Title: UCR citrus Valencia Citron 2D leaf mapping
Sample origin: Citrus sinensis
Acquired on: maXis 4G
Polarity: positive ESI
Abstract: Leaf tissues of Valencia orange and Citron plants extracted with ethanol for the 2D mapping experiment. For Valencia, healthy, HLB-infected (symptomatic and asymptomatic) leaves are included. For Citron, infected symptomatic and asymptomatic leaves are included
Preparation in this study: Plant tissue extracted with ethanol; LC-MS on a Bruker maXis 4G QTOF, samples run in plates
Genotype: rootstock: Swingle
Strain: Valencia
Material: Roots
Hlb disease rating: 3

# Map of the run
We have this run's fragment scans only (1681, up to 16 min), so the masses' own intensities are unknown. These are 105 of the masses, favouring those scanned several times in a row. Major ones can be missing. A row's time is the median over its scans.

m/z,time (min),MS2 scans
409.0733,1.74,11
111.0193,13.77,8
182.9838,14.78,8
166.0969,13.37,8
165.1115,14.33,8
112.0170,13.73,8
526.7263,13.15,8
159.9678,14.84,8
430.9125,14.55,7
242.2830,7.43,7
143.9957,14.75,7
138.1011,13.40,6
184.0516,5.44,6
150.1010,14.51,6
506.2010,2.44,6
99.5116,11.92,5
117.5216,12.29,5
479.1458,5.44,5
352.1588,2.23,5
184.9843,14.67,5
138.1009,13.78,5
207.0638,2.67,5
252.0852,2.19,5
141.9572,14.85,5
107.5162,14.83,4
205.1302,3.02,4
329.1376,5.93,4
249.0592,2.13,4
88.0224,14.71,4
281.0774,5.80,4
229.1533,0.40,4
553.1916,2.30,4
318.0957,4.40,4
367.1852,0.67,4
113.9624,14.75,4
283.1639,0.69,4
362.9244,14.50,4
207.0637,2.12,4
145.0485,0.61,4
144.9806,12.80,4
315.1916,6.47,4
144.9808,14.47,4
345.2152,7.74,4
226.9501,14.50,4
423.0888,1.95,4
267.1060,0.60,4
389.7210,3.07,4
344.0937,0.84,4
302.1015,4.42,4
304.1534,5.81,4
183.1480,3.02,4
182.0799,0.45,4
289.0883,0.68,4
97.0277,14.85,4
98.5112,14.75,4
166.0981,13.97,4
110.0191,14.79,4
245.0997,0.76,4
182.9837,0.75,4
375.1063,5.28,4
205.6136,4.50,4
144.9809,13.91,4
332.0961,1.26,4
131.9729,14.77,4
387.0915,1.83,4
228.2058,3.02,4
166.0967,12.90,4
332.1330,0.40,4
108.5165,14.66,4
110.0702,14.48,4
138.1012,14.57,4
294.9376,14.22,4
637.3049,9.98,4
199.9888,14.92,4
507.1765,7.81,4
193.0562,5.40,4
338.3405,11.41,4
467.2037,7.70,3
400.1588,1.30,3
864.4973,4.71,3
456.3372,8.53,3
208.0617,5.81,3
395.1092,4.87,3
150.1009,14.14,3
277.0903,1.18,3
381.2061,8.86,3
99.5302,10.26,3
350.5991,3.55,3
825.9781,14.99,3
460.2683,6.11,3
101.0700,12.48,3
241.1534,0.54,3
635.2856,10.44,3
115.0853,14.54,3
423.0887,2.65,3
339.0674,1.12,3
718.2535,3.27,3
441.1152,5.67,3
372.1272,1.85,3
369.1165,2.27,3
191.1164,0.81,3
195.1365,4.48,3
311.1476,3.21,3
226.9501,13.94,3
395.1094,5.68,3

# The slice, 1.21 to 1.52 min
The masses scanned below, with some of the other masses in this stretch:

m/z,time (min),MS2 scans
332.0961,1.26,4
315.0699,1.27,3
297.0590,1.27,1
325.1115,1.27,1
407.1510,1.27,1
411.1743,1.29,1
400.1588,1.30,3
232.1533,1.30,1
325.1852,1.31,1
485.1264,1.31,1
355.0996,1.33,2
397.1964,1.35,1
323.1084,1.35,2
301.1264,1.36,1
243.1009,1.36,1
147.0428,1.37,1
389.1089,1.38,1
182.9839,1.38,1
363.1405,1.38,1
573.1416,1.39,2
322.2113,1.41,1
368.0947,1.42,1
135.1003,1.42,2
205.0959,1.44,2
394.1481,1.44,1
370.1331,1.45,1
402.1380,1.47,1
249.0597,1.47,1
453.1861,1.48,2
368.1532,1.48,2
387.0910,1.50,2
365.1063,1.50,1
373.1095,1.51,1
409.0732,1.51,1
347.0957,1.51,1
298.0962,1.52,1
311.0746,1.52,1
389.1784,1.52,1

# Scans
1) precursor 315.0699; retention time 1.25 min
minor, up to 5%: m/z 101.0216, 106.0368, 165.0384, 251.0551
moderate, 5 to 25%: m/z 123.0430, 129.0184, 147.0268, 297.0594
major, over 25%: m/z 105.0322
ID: [M+H]+ of C13H14O9; best candidate, uncertain: 2-benzoyloxy-3,4,5-trihydroxyhexanedioic acid, O=C(OC(C(=O)O)C(O)C(O)C(O)C(=O)O)c1ccccc1. Confidence 0.65.
Possible structures for C13H14O9 [M+H]+ (probability):
65% 2-benzoyloxy-3,4,5-trihydroxyhexanedioic acid, O=C(OC(C(=O)O)C(O)C(O)C(O)C(=O)O)c1ccccc1
35% none of these
Fragment ions:
105.0322 = C7H5O+
123.0430 = C7H7O2+ (C6H8O7 lost)
129.0184 = C5H5O4+ (C8H10O5 lost)
147.0268 = C5H7O5+ (C8H8O4 lost)
251.0551 = C12H11O6+ (CH2O2 + H2O lost)
297.0594 = C13H13O8+ (H2O lost)

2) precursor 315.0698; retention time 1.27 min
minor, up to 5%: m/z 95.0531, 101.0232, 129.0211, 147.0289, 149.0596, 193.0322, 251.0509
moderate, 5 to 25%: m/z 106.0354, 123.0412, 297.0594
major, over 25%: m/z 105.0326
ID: [M+H]+ of C13H14O9; best candidate, uncertain: 2-benzoyloxy-3,4,5-trihydroxyhexanedioic acid, O=C(OC(C(=O)O)C(O)C(O)C(O)C(=O)O)c1ccccc1. Confidence 0.64.
Possible structures for C13H14O9 [M+H]+ (probability):
64% 2-benzoyloxy-3,4,5-trihydroxyhexanedioic acid, O=C(OC(C(=O)O)C(O)C(O)C(O)C(=O)O)c1ccccc1
36% none of these
Fragment ions:
101.0232 = C4H5O3+
105.0326 = C7H5O+
297.0594 = C13H13O8+ (H2O lost)

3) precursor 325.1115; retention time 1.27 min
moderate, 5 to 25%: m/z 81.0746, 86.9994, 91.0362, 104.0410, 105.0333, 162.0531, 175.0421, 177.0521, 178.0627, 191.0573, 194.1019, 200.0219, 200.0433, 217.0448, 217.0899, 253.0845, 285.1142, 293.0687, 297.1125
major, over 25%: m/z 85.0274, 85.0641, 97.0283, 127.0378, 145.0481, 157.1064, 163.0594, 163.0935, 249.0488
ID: Best ion formula, uncertain: C12H21O10+.

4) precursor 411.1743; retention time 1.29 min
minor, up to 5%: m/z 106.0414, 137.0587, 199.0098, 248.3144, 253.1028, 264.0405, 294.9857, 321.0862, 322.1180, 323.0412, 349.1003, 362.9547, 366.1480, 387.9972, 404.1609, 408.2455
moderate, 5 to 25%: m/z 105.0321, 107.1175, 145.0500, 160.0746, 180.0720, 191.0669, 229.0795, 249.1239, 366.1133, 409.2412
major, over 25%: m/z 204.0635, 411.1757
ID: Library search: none. No confident formula. Losses from the precursor: CH3NO to 366.1480, C2H7N to 366.1133.

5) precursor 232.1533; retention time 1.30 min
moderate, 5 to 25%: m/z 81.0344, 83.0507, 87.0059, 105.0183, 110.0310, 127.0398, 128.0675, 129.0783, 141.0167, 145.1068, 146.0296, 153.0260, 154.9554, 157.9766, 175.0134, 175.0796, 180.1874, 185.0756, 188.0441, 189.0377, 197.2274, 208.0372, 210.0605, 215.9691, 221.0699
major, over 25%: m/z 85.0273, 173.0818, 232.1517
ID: Best ion formula, uncertain: C11H22NO4+.

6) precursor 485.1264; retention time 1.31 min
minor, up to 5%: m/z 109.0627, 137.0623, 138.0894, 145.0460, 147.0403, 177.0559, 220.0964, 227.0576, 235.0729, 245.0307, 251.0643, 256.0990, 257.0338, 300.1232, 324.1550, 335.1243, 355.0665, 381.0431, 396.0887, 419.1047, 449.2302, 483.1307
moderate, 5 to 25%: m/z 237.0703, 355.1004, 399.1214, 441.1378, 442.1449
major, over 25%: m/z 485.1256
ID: Best ion formula, uncertain: C19H26NaO13+. Confidence 0.64.
Fragment ions:
145.0460 = C4H10NaO4+
147.0403 = C7H8NaO2+
355.0665 = C15H15O10+
399.1214 = C16H24NaO10+ (C3H2O3 lost)
441.1378 = C18H26NaO11+ (CO2 lost)
485.1256 = C19H26NaO13+ (precursor)

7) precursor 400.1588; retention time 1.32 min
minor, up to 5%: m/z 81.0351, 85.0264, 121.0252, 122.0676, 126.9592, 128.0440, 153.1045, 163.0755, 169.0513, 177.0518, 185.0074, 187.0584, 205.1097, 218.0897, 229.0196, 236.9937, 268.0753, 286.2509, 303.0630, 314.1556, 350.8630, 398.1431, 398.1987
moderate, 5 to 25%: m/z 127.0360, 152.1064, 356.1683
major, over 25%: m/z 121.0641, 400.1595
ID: C18H26NO9+; most likely C18H25NO9 as [M+H]+. No structure assigned. Confidence 0.94. Class: Organooxygen compounds.
Possible structures for C18H25NO9 [M+H]+ (probability):
22% CNCCc1ccc(OC2OC(COC(=O)CC(=O)O)C(O)C(O)C2O)cc1 (in silico)
78% none of these
Fragment ions:
85.0264 = C4H5O2+
121.0641 = C8H9O+
152.1064 = C9H14NO+
177.0518 = C10H9O3+
356.1683 = C17H26NO7+ (CO2 lost)
400.1595 = C18H26NO9+ (precursor)

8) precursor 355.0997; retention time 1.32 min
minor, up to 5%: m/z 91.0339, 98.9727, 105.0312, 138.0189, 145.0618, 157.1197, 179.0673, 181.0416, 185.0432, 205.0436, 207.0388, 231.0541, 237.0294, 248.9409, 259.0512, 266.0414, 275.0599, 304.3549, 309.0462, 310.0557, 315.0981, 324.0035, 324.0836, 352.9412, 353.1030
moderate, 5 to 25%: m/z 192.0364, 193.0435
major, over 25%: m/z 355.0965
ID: Best ion formula, uncertain: C14H20NaO9+. Another ion of the same compound would help confirm this.

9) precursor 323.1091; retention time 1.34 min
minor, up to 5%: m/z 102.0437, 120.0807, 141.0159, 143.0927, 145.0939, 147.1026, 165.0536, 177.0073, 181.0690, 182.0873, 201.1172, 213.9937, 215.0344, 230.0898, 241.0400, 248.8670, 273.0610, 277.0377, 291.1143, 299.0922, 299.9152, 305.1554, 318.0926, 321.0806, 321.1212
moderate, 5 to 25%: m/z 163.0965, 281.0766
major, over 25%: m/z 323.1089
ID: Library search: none. No confident formula. Losses from the precursor: C2H8NO4P to 182.0873. Small ions: 120.0807 C8H10N+. Commonly read as 120.0807 (phenylalanine immonium), though other structures fit.

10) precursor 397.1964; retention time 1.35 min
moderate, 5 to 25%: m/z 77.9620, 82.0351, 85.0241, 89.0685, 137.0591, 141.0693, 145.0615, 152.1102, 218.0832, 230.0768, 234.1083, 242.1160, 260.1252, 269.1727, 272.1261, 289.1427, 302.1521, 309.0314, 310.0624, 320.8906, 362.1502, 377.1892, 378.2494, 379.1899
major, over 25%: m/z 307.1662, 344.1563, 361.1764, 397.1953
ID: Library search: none. No confident formula. Losses from the precursor: HF to 377.1892. Small ions: 141.0693 C11H9+.

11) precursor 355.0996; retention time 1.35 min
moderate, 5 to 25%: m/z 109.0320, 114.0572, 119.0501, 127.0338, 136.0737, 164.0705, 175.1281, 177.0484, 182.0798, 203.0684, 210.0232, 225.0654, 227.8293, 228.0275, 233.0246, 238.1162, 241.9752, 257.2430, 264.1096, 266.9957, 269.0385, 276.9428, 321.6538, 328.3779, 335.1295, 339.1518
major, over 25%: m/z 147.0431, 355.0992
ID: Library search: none. No confident formula.

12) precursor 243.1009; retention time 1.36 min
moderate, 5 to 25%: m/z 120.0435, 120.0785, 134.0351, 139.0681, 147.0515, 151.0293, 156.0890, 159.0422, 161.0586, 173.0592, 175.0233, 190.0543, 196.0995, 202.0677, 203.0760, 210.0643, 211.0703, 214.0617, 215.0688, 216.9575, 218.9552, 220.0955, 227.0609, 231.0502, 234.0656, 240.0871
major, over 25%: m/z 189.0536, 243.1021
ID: Best ion formula, uncertain: C15H15O3+.

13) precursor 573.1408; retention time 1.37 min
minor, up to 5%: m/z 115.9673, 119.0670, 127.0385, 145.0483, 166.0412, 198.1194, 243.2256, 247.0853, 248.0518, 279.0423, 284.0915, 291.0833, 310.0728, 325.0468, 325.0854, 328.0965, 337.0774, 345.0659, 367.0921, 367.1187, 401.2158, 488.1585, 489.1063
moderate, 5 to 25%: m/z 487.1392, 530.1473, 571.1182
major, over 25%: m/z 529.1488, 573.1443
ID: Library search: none. No confident formula. Losses from the precursor: CO2 to 529.1488, C3H2O3 to 487.1392.

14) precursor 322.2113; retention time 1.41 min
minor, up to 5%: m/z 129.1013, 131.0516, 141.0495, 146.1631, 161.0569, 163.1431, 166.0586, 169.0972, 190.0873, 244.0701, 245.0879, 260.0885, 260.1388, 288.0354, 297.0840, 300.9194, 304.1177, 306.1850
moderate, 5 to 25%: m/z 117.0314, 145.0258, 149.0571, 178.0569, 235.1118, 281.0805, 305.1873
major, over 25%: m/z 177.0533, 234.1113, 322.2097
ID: C17H28N3O3+; most likely C17H27N3O3 as [M+H]+. No structure assigned. Confidence 0.94.
Possible structures for C17H27N3O3 [M+H]+ (probability):
36% COc1cc(C=CC(=O)NCCCCNCCCN)ccc1O
13% COc1cc(C=CC(=O)NCCCNCCCCN)ccc1O (in silico)
51% none of these
Fragment ions:
146.1631 = C7H20N3+ (C10H8O3 lost)
169.0972 = C8H13N2O2+ (C9H15NO lost)
177.0533 = C10H9O3+ (C7H19N3 lost)
234.1113 = C13H16NO3+ (C4H12N2 lost)
322.2097 = C17H28N3O3+ (precursor)

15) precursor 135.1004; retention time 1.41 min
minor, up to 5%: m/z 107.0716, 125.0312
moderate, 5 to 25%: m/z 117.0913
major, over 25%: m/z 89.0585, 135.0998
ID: Likely 2-(2-Ethoxyethoxy)ethanol, CCOCCOCCO (C6H14O3, [M+H]+). Confidence 0.80. Class: Organooxygen compounds.
Possible structures for C6H14O3 [M+H]+ (probability):
80% 2-(2-Ethoxyethoxy)ethanol, CCOCCOCCO
20% none of these
Fragment ions:
89.0585 = C4H9O2+ (C2H6O lost)
117.0913 = C6H13O2+ (H2O lost)
135.0998 = C6H15O3+ (precursor)

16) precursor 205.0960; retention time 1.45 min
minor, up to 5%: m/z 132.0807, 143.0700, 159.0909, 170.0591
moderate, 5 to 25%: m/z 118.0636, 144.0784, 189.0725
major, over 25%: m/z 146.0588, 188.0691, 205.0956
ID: Level 2: Tryptophan | C11H12N2O2 | [M+H]+ | NC(Cc1c[nH]c2ccccc12)C(=O)O Ambiguous: O=C(O)CNCc1c[nH]c2ccccc12 fits too.
Fragment ions:
118.0636 = C8H8N+ (C3H5NO2 lost)
132.0807 = C9H10N+ (C2H3NO2 lost)
144.0784 = C10H10N+ (CH3NO2 lost)
146.0588 = C9H8NO+ (C2H5NO lost)
159.0909 = C10H11N2+ (CH2O2 lost)
170.0591 = C11H8NO+ (H2O + NH3 lost)
188.0691 = C11H10NO2+ (NH3 lost)
205.0956 = C11H13N2O2+ (precursor)

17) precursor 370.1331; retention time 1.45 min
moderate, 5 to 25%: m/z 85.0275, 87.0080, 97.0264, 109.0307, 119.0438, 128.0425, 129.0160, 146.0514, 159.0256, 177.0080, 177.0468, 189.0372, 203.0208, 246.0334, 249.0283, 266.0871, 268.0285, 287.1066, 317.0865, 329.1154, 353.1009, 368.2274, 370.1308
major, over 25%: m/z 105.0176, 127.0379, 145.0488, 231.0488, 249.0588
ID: C13H24NO11+; most likely C13H20O11 as [M+NH4]+. No structure assigned. Confidence 0.94.
Fragment ions:
85.0275 = C4H5O2+
87.0080 = C3H3O3+
97.0264 = C5H5O2+
105.0176 = C3H5O4+
127.0379 = C6H7O3+
129.0160 = C5H5O4+
145.0488 = C6H9O4+
189.0372 = C7H9O6+ (C6H15NO5 lost)
249.0588 = C9H13O8+ (C4H11NO3 lost)
266.0871 = C9H16NO8+ (C4H8O3 lost)
268.0285 = C7H10NO10+ (C6H14O lost)
317.0865 = C13H17O9+ (2 H2O + NH3 lost)
370.1308 = C13H24NO11+ (precursor)

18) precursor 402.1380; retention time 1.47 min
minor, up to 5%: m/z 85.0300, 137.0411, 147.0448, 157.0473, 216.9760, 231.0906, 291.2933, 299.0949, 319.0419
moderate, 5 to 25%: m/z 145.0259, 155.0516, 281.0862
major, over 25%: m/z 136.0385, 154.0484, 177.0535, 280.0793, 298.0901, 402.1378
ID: C17H24NO10+; most likely C17H23NO10 as [M+H]+. No structure assigned. Confidence 0.79.
Possible structures for C17H23NO10 [M+H]+ (probability):
16% CC(C)(OC1OC(COC(=O)c2cc(N)ccc2O)C(O)C(O)C1O)C(=O)O (in silico)
3% CC(CC(=O)O)OC1OC(COC(=O)c2cc(N)ccc2O)C(O)C(O)C1O (in silico)
81% none of these
Fragment ions:
136.0385 = C7H6NO2+
154.0484 = C7H8NO3+
177.0535 = C10H9O3+
280.0793 = C13H14NO6+ (C4H10O4 lost)
281.0862 = C10H17O9+ (C7H7NO lost)
298.0901 = C13H16NO7+ (C4H8O3 lost)
402.1378 = C17H24NO10+ (precursor)

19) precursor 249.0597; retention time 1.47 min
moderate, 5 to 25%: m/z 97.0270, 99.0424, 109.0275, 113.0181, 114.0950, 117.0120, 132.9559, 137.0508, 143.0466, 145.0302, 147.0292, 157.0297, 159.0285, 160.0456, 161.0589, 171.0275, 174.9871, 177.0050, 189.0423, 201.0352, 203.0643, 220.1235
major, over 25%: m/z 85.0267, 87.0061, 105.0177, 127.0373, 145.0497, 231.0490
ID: Elutes with scan 16, and the two masses fit one molecule, C11H12N2O2, as [M+H]+ there and [M+2Na-H]+ here. Going by this scan only: Best ion formula, uncertain: C9H13O8+. May be an in-source fragment. Confidence 0.59.
Fragment ions:
85.0267 = C4H5O2+ (C5H8O6 lost)
87.0061 = C3H3O3+ (C6H10O5 lost)
97.0270 = C5H5O2+ (C4H8O6 lost)
99.0424 = C5H7O2+ (C4H6O6 lost)
105.0177 = C3H5O4+ (C6H8O4 lost)
109.0275 = C6H5O2+ (C3H8O6 lost)
127.0373 = C6H7O3+ (C3H6O5 lost)
145.0497 = C6H9O4+ (C3H4O4 lost)
147.0292 = C5H7O5+ (C4H6O3 lost)
159.0285 = C6H7O5+ (C3H6O3 lost)
171.0275 = C7H7O5+ (C2H6O3 lost)
174.9871 = C5H3O7+ (C4H10O lost)
231.0490 = C9H11O7+ (H2O lost)

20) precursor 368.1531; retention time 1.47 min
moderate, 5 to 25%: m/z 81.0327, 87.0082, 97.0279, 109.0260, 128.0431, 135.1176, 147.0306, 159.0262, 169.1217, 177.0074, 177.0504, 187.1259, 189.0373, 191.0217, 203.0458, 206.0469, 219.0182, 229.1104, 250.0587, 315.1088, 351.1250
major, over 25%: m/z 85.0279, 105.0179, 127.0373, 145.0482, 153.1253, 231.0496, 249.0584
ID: C14H26NO10+; most likely C14H22O10 as [M+NH4]+. No structure assigned. Confidence 0.97.
Fragment ions:
81.0327 = C5H5O+
85.0279 = C4H5O2+
87.0082 = C3H3O3+
97.0279 = C5H5O2+
105.0179 = C3H5O4+
127.0373 = C6H7O3+
145.0482 = C6H9O4+
153.1253 = C10H17O+
169.1217 = C10H17O2+ (C4H9NO8 lost)
189.0373 = C7H9O6+ (C7H17NO4 lost)
249.0584 = C9H13O8+ (C5H13NO2 lost)
351.1250 = C14H23O10+ (NH3 lost)

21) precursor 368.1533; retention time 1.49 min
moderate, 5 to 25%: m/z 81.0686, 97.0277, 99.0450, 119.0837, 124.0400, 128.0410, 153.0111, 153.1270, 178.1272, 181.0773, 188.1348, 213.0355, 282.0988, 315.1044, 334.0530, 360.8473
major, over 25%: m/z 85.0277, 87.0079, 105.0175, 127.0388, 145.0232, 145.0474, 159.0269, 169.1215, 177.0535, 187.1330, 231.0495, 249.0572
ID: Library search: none. No confident formula. Small ions: 105.0175 C3H5O4+, 87.0079 C3H3O3+, 85.0277 C4H5O2+.

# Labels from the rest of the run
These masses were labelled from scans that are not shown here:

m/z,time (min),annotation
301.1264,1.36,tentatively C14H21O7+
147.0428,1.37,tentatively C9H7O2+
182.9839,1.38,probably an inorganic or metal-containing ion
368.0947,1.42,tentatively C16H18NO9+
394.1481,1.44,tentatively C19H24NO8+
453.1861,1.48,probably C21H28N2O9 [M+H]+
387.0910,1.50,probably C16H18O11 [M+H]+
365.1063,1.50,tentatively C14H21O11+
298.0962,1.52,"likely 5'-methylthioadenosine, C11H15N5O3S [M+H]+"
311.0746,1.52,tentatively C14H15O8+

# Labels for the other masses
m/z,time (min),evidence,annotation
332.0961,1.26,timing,probably [M+NH4]+ of the molecule that gives 315.0699 (C13H14O9)
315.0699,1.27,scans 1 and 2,"tentatively 2-benzoyloxy-3,4,5-trihydroxyhexanedioic acid, C13H14O9 [M+H]+"
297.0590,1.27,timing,probably [M+H-H2O]+ of the molecule that gives 315.0699 (C13H14O9)
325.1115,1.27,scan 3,tentatively C12H21O10+
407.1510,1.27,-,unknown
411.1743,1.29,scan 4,unknown
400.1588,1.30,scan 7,probably C18H25NO9 [M+H]+
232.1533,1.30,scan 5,tentatively C11H22NO4+
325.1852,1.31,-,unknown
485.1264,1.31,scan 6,tentatively C19H26NaO13+
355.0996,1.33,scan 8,tentatively C14H20NaO9+
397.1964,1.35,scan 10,unknown
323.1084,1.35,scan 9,unknown
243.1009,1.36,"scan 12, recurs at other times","tentatively C15H15O3+ (perhaps background, or a peak's tail)"
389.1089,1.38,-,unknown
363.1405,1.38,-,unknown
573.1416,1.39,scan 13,unknown
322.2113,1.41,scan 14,probably C17H27N3O3 [M+H]+
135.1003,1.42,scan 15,"likely 2-(2-Ethoxyethoxy)ethanol, C6H14O3 [M+H]+, usually a lab contaminant"
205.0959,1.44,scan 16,"putatively Tryptophan or an isomer, C11H12N2O2 [M+H]+"
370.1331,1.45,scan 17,probably C13H20O11 [M+NH4]+
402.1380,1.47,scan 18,probably C17H23NO10 [M+H]+
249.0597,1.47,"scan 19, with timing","tentatively C9H13O8+, though it may just be [M+2Na-H]+ of the molecule that gives 205.0959 (putatively Tryptophan or an isomer)"
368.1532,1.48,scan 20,probably C14H22O10 [M+NH4]+
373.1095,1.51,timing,probably [M+Na]+ of the molecule that gives 368.1532 (C14H22O10)
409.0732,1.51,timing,probably [M+Na]+ of the molecule that gives 387.0910 (C16H18O11)
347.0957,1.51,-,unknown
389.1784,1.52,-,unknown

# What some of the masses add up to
- At 1.27 min, 3 masses probably come from one molecule, tentatively 2-benzoyloxy-3,4,5-trihydroxyhexanedioic acid (C13H14O9): 315.0699 [M+H]+, 332.0961 [M+NH4]+ and 297.0590 [M+H-H2O]+.
- At 1.48 min, 2 masses probably come from one molecule, C14H22O10: 368.1532 [M+NH4]+ and 373.1095 [M+Na]+.
- At 1.50 min, 2 masses probably come from one molecule, C16H18O11: 387.0910 [M+H]+ and 409.0732 [M+Na]+.